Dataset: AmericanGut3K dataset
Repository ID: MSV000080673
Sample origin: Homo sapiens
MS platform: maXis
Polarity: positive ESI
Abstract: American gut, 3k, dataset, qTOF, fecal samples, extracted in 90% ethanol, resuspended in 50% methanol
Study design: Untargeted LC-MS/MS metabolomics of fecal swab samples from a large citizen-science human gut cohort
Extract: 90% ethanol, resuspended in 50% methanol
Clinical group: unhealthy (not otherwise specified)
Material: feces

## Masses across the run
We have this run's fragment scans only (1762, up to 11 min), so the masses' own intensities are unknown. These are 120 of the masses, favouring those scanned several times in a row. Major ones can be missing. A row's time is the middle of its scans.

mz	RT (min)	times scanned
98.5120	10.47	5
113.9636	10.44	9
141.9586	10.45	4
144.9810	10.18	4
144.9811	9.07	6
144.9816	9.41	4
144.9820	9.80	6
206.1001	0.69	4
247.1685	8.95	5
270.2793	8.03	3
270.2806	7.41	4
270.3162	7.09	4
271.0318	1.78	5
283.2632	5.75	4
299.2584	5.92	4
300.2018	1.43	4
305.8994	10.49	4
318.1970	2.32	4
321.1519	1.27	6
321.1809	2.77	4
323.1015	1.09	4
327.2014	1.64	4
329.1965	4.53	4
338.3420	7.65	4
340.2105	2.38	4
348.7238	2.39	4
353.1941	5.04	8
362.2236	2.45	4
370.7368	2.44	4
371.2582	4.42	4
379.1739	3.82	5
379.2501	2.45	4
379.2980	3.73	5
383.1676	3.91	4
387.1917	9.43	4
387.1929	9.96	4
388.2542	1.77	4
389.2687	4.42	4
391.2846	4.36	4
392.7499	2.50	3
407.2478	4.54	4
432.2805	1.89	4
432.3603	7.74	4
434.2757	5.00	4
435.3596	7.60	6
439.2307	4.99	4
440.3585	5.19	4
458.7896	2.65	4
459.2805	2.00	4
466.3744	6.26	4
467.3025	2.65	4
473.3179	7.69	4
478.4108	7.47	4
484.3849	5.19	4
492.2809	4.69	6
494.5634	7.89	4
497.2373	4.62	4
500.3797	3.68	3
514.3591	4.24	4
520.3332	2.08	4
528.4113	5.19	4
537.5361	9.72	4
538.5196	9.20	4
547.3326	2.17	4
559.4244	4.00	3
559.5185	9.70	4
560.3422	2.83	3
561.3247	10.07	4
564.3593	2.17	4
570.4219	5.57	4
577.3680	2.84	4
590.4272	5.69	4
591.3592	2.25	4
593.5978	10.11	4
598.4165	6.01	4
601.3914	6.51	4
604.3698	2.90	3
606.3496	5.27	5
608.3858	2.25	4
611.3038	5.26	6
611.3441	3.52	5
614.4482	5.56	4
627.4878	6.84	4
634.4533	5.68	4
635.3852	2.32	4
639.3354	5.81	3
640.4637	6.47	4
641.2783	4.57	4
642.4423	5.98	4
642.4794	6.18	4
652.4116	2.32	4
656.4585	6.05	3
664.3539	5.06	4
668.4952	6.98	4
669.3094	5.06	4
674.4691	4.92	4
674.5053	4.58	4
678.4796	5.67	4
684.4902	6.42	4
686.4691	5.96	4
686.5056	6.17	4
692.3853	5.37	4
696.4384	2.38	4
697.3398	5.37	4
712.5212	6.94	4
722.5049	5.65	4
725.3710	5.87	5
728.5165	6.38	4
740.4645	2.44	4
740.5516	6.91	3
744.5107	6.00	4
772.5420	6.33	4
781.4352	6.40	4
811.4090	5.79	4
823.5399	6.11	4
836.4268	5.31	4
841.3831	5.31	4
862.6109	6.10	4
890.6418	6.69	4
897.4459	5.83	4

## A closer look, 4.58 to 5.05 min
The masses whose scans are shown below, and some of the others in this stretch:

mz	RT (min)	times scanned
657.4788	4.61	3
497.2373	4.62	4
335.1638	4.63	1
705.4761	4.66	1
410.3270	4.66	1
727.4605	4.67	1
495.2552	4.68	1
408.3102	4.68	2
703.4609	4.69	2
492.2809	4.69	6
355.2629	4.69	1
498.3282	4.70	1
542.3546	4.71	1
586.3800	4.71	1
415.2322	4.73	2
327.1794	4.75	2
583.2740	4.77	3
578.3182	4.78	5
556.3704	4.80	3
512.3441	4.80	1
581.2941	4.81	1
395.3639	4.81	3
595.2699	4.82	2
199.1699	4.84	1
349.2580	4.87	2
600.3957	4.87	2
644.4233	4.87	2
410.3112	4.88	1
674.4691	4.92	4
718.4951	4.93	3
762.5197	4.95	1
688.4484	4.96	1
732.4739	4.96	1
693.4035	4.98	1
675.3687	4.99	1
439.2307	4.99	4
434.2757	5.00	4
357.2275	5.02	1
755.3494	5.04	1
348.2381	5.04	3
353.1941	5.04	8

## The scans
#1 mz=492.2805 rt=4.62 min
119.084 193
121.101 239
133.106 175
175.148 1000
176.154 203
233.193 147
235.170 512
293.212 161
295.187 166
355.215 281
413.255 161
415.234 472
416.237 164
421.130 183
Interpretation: Assigned product ions: 235.170 C15H23O2+, 175.148 C13H19+. Composition C23H42NO10+; not identified further.

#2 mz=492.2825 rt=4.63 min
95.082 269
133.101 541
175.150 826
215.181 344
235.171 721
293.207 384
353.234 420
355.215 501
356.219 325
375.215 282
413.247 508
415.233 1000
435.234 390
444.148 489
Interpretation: Composition C23H42NO10+; not identified further. This scan alone may not settle the call.

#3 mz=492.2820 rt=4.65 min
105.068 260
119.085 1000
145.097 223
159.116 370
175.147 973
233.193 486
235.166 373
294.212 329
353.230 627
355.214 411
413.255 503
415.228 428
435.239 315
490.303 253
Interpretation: Composition C23H42NO10+; not identified further. This scan alone may not settle the call.

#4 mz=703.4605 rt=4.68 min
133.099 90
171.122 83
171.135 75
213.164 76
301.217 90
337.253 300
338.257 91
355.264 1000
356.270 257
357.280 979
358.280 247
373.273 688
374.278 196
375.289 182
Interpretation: No confident match or formula.

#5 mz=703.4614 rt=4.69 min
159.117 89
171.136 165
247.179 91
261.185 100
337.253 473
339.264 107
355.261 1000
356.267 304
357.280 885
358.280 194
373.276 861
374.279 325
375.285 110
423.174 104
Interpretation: Fragments with one fitting formula: 159.117 C12H15+.

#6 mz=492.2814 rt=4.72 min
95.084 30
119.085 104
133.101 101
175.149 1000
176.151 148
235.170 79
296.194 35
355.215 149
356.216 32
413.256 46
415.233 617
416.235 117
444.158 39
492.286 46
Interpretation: Assigned ions: 415.233 C21H35O8+, 235.170 C15H23O2+, 175.149 C13H19+, 119.085 C9H11+. C23H42NO10+; most likely C23H38O10 as [M+NH4]+. No structure assigned. Class: Carboxylic acids and derivatives.
Possible structures for C23H38O10 [M+NH4]+ (probability): 9% (4,6,7,9-tetraacetyloxy-5-propyldecan-2-yl) acetate, CCCC(C(CC(C)OC(C)=O)OC(C)=O)C(OC(C)=O)C(CC(C)OC(C)=O)OC(C)=O; 5% CCCC(CC(CC(CC(CC(C)OC(C)=O)OC(C)=O)OC(C)=O)OC(C)=O)OC(C)=O (in silico); 86% something else

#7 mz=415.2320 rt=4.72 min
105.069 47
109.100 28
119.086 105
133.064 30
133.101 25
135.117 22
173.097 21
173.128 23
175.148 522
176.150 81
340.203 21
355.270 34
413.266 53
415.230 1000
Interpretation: Assigned product ions: 175.148 C13H19+, 135.117 C10H15+, 133.064 C9H9O+, 119.086 C9H11+, 109.100 C8H13+, 105.069 C8H9+. Tentative composition C21H35O8+.

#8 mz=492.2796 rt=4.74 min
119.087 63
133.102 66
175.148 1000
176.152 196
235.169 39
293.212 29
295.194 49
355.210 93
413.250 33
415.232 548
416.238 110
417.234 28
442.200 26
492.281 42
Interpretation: Assigned product ions: 415.232 C21H35O8+, 355.210 C19H31O6+, 175.148 C13H19+. C23H42NO10+; most likely C23H38O10 as [M+NH4]+. No structure assigned.
Possible structures for C23H38O10 [M+NH4]+ (probability): 9% (4,6,7,9-tetraacetyloxy-5-propyldecan-2-yl) acetate, CCCC(C(CC(C)OC(C)=O)OC(C)=O)C(OC(C)=O)C(CC(C)OC(C)=O)OC(C)=O; 5% CCCC(CC(CC(CC(CC(C)OC(C)=O)OC(C)=O)OC(C)=O)OC(C)=O)OC(C)=O (in silico); 86% something else

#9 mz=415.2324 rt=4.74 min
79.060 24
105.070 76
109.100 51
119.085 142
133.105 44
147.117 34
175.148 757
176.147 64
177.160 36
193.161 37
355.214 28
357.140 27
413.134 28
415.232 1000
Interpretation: Assigned ions: 175.148 C13H19+, 119.085 C9H11+, 105.070 C8H9+. C21H35O8+; most likely C21H34O8 as [M+H]+. No structure assigned.

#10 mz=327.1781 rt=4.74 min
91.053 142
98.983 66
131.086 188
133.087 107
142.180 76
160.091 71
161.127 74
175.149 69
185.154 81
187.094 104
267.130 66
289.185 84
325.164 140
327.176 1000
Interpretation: Fragments with one fitting formula: 91.053 C7H7+.

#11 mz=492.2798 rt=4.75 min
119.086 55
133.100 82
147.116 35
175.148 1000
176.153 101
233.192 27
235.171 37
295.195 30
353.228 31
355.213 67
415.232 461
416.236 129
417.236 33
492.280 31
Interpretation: Assigned ions: 415.232 C21H35O8+, 175.148 C13H19+. C23H42NO10+; most likely C23H38O10 as [M+NH4]+. No structure assigned. Class: Carboxylic acids and derivatives.
Possible structures for C23H38O10 [M+NH4]+ (probability): 9% (4,6,7,9-tetraacetyloxy-5-propyldecan-2-yl) acetate, CCCC(C(CC(C)OC(C)=O)OC(C)=O)C(OC(C)=O)C(CC(C)OC(C)=O)OC(C)=O; 5% CCCC(CC(CC(CC(CC(C)OC(C)=O)OC(C)=O)OC(C)=O)OC(C)=O)OC(C)=O (in silico); 86% something else

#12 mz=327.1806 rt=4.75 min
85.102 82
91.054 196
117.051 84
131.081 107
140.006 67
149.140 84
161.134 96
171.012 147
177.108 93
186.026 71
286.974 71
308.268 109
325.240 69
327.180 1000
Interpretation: Fragments with one fitting formula: 149.140 C5H17N4O+, 131.081 C5H11N2O2+, 91.054 C7H7+.

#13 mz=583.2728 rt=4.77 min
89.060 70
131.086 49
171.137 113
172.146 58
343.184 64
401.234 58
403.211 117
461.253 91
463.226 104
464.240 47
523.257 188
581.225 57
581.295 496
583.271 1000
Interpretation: Neutral losses: C6H12O6 to 403.211. Fragments with one fitting formula: 131.086 C10H11+, 89.060 C4H9O2+.

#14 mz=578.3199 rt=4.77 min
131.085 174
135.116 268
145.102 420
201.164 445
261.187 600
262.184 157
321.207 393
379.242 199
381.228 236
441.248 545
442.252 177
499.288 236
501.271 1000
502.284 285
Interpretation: Fragments with one fitting formula: 145.102 C11H13+, 135.116 C10H15+, 131.085 C10H11+.

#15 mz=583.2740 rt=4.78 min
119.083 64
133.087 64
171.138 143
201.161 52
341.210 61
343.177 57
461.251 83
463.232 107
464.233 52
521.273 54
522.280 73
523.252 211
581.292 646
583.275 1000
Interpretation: Neutral losses: C2H4O2 to 523.252. Fragments with one fitting formula: 171.138 C10H19O2+.

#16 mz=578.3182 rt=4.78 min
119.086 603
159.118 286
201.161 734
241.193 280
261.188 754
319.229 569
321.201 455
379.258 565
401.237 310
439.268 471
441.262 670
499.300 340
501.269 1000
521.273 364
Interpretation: Fragments with one fitting formula: 119.086 C9H11+.

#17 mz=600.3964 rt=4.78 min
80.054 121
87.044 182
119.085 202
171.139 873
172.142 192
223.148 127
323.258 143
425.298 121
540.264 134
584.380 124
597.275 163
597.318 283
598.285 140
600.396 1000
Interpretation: Fragments with one fitting formula: 119.085 C9H11+, 87.044 C4H7O2+.

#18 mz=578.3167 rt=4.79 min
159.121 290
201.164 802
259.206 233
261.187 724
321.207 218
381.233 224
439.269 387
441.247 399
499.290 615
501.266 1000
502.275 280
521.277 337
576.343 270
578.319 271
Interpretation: Unassigned.

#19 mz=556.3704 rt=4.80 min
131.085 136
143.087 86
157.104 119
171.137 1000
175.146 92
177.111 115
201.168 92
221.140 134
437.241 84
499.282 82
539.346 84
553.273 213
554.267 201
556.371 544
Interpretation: Fragments with one fitting formula: 131.085 C10H11+.

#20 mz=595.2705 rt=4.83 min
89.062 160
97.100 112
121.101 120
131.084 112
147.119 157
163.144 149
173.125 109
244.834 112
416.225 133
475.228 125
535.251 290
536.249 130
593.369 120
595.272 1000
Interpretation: Neutral losses: C2H4O2 to 535.251. Fragments with one fitting formula: 121.101 C9H13+, 97.100 C7H13+.

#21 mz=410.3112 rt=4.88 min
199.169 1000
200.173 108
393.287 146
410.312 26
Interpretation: C20H44NO7+; most likely C20H40O7 as [M+NH4]+. No structure assigned. Class: Fatty Acyls.
Possible structures for C20H40O7 [M+NH4]+ (probability): 41% CCCCCCCCCC(=O)OCCOCCOCCOCCOCCO; 59% something else

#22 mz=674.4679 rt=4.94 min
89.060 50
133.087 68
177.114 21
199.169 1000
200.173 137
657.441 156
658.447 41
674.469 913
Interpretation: Neutral losses: NH3 to 657.441. [M+NH4]+ of C32H64O13, probably CCCCCCCCCC(=O)OCCOCCOCCOCCOCCOCCOCCOCCOCCOCCOCCO. Class: Fatty Acyls.
Possible structures for C32H64O13 [M+NH4]+ (probability): 76% CCCCCCCCCC(=O)OCCOCCOCCOCCOCCOCCOCCOCCOCCOCCOCCO; 24% something else

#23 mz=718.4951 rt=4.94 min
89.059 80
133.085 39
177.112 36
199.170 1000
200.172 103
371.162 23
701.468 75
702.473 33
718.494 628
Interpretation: Peaks explained: 701.468 C34H69O14+, 199.170 C12H23O2+, 89.059 C4H9O2+. Tentatively CCCCCCCCCC(=O)OCCOCCOCCOCCOCCOCCOCCOCCOCCOCCOCCOCCO (C34H68O14, [M+NH4]+). Class: Fatty Acyls.
Possible structures for C34H68O14 [M+NH4]+ (probability): 63% CCCCCCCCCC(=O)OCCOCCOCCOCCOCCOCCOCCOCCOCCOCCOCCOCCO; 37% something else

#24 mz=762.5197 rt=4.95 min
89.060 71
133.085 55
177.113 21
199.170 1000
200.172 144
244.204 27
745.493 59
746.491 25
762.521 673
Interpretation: Fragments: 199.170 C12H23O2+, 89.060 C4H9O2+. [M+NH4]+ of C36H72O15, probably CCCCCCCCCC(=O)OCCOCCOCCOCCOCCOCCOCCOCCOCCOCCOCCOCCOCCO. Class: Fatty Acyls.
Possible structures for C36H72O15 [M+NH4]+ (probability): 73% CCCCCCCCCC(=O)OCCOCCOCCOCCOCCOCCOCCOCCOCCOCCOCCOCCOCCO; 27% something else

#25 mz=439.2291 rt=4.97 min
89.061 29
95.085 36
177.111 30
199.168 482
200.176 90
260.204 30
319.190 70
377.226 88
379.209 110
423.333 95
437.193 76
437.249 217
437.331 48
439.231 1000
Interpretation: Neutral losses: C2H4O2 to 379.209. C21H36NaO8+; most likely C21H36O8 as [M+Na]+. No structure assigned. Class: Carboxylic acids and derivatives. This scan alone may not settle the call.

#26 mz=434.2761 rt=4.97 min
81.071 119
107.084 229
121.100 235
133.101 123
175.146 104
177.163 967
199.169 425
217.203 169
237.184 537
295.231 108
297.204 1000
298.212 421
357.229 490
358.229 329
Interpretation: Elutes with scan 25, and together they fit one molecule, C21H36O8, as [M+Na]+ there and [M+NH4]+ here. That would make the ion C21H40NO8+.
Possible structures for C21H36O8 [M+NH4]+ (probability): 7% [7-acetyloxy-4,4-bis(3-acetyloxypropyl)heptyl] acetate, CC(=O)OCCCC(CCCOC(C)=O)(CCCOC(C)=O)CCCOC(C)=O; 5% [(2S,3S,4R)-2,3,4-triacetyloxytridecyl] acetate, CCCCCCCCCC(OC(C)=O)C(OC(C)=O)C(COC(C)=O)OC(C)=O; 88% something else

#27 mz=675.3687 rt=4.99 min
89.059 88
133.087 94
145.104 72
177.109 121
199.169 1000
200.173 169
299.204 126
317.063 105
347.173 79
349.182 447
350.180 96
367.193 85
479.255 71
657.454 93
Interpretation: Fragments with one fitting formula: 89.059 C4H9O2+.

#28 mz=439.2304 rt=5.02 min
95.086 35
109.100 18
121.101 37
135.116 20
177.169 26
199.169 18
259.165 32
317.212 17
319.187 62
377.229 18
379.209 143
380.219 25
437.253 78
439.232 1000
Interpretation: Fragment formulas: 319.187 C17H28NaO4+, 121.101 C9H13+. C21H36NaO8+; most likely C21H36O8 as [M+Na]+. No structure assigned. Class: Carboxylic acids and derivatives.

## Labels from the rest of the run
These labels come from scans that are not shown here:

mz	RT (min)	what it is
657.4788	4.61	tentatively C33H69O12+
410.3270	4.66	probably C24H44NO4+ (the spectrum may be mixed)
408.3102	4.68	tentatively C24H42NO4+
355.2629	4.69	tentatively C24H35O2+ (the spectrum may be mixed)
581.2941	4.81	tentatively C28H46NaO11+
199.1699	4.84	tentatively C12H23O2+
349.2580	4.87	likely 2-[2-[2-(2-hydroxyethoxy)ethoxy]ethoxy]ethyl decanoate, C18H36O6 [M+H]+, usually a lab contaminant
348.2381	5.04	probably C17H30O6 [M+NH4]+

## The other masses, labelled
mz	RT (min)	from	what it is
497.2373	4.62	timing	probably [M+Na]+ of the molecule that gives 492.2809 (C23H38O10)
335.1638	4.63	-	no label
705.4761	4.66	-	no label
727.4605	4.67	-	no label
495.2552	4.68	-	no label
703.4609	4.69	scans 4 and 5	no label
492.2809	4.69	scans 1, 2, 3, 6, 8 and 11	probably C23H38O10 [M+NH4]+
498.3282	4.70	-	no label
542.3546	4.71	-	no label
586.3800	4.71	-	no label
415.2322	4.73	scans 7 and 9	probably C21H34O8 [M+H]+
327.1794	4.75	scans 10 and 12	no label
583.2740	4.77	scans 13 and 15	no label
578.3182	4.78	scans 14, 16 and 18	no label
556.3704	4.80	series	probably a PEG-type polymer or detergent, in a series with steps of C2H4O
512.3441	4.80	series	probably a PEG-type polymer or detergent, in a series with steps of C2H4O
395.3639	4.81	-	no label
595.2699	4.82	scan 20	no label
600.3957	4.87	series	probably a PEG-type polymer or detergent, in a series with steps of C2H4O
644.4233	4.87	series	probably a PEG-type polymer or detergent, in a series with steps of C2H4O
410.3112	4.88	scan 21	probably C20H40O7 [M+NH4]+
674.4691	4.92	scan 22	likely CCCCCCCCCC(=O)OCCOCCOCCOCCOCCOCCOCCOCCOCCOCCOCCO, C32H64O13 [M+NH4]+, usually a lab contaminant
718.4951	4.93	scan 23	tentatively CCCCCCCCCC(=O)OCCOCCOCCOCCOCCOCCOCCOCCOCCOCCOCCOCCO, C34H68O14 [M+NH4]+, usually a lab contaminant
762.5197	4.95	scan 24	likely CCCCCCCCCC(=O)OCCOCCOCCOCCOCCOCCOCCOCCOCCOCCOCCOCCOCCO, C36H72O15 [M+NH4]+, usually a lab contaminant
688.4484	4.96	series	probably a PEG-type polymer or detergent, in a series with steps of C2H4O
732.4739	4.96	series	probably a PEG-type polymer or detergent, in a series with steps of C2H4O
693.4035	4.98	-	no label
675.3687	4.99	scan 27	no label
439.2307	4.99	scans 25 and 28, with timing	probably [M+Na]+ of the molecule that gives 434.2757 (C21H36O8)
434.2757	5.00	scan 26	probably C21H36O8 [M+NH4]+
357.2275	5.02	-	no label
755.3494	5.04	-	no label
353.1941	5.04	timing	probably [M+Na]+ of the molecule that gives 348.2381 (C17H30O6)

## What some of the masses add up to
- At 4.69 min, 2 masses probably come from one molecule, C23H38O10: 492.2809 [M+NH4]+ and 497.2373 [M+Na]+.
- At 5.00 min, 2 masses probably come from one molecule, C21H36O8: 434.2757 [M+NH4]+ and 439.2307 [M+Na]+.
- At 5.04 min, 2 masses probably come from one molecule, C17H30O6: 348.2381 [M+NH4]+ and 353.1941 [M+Na]+.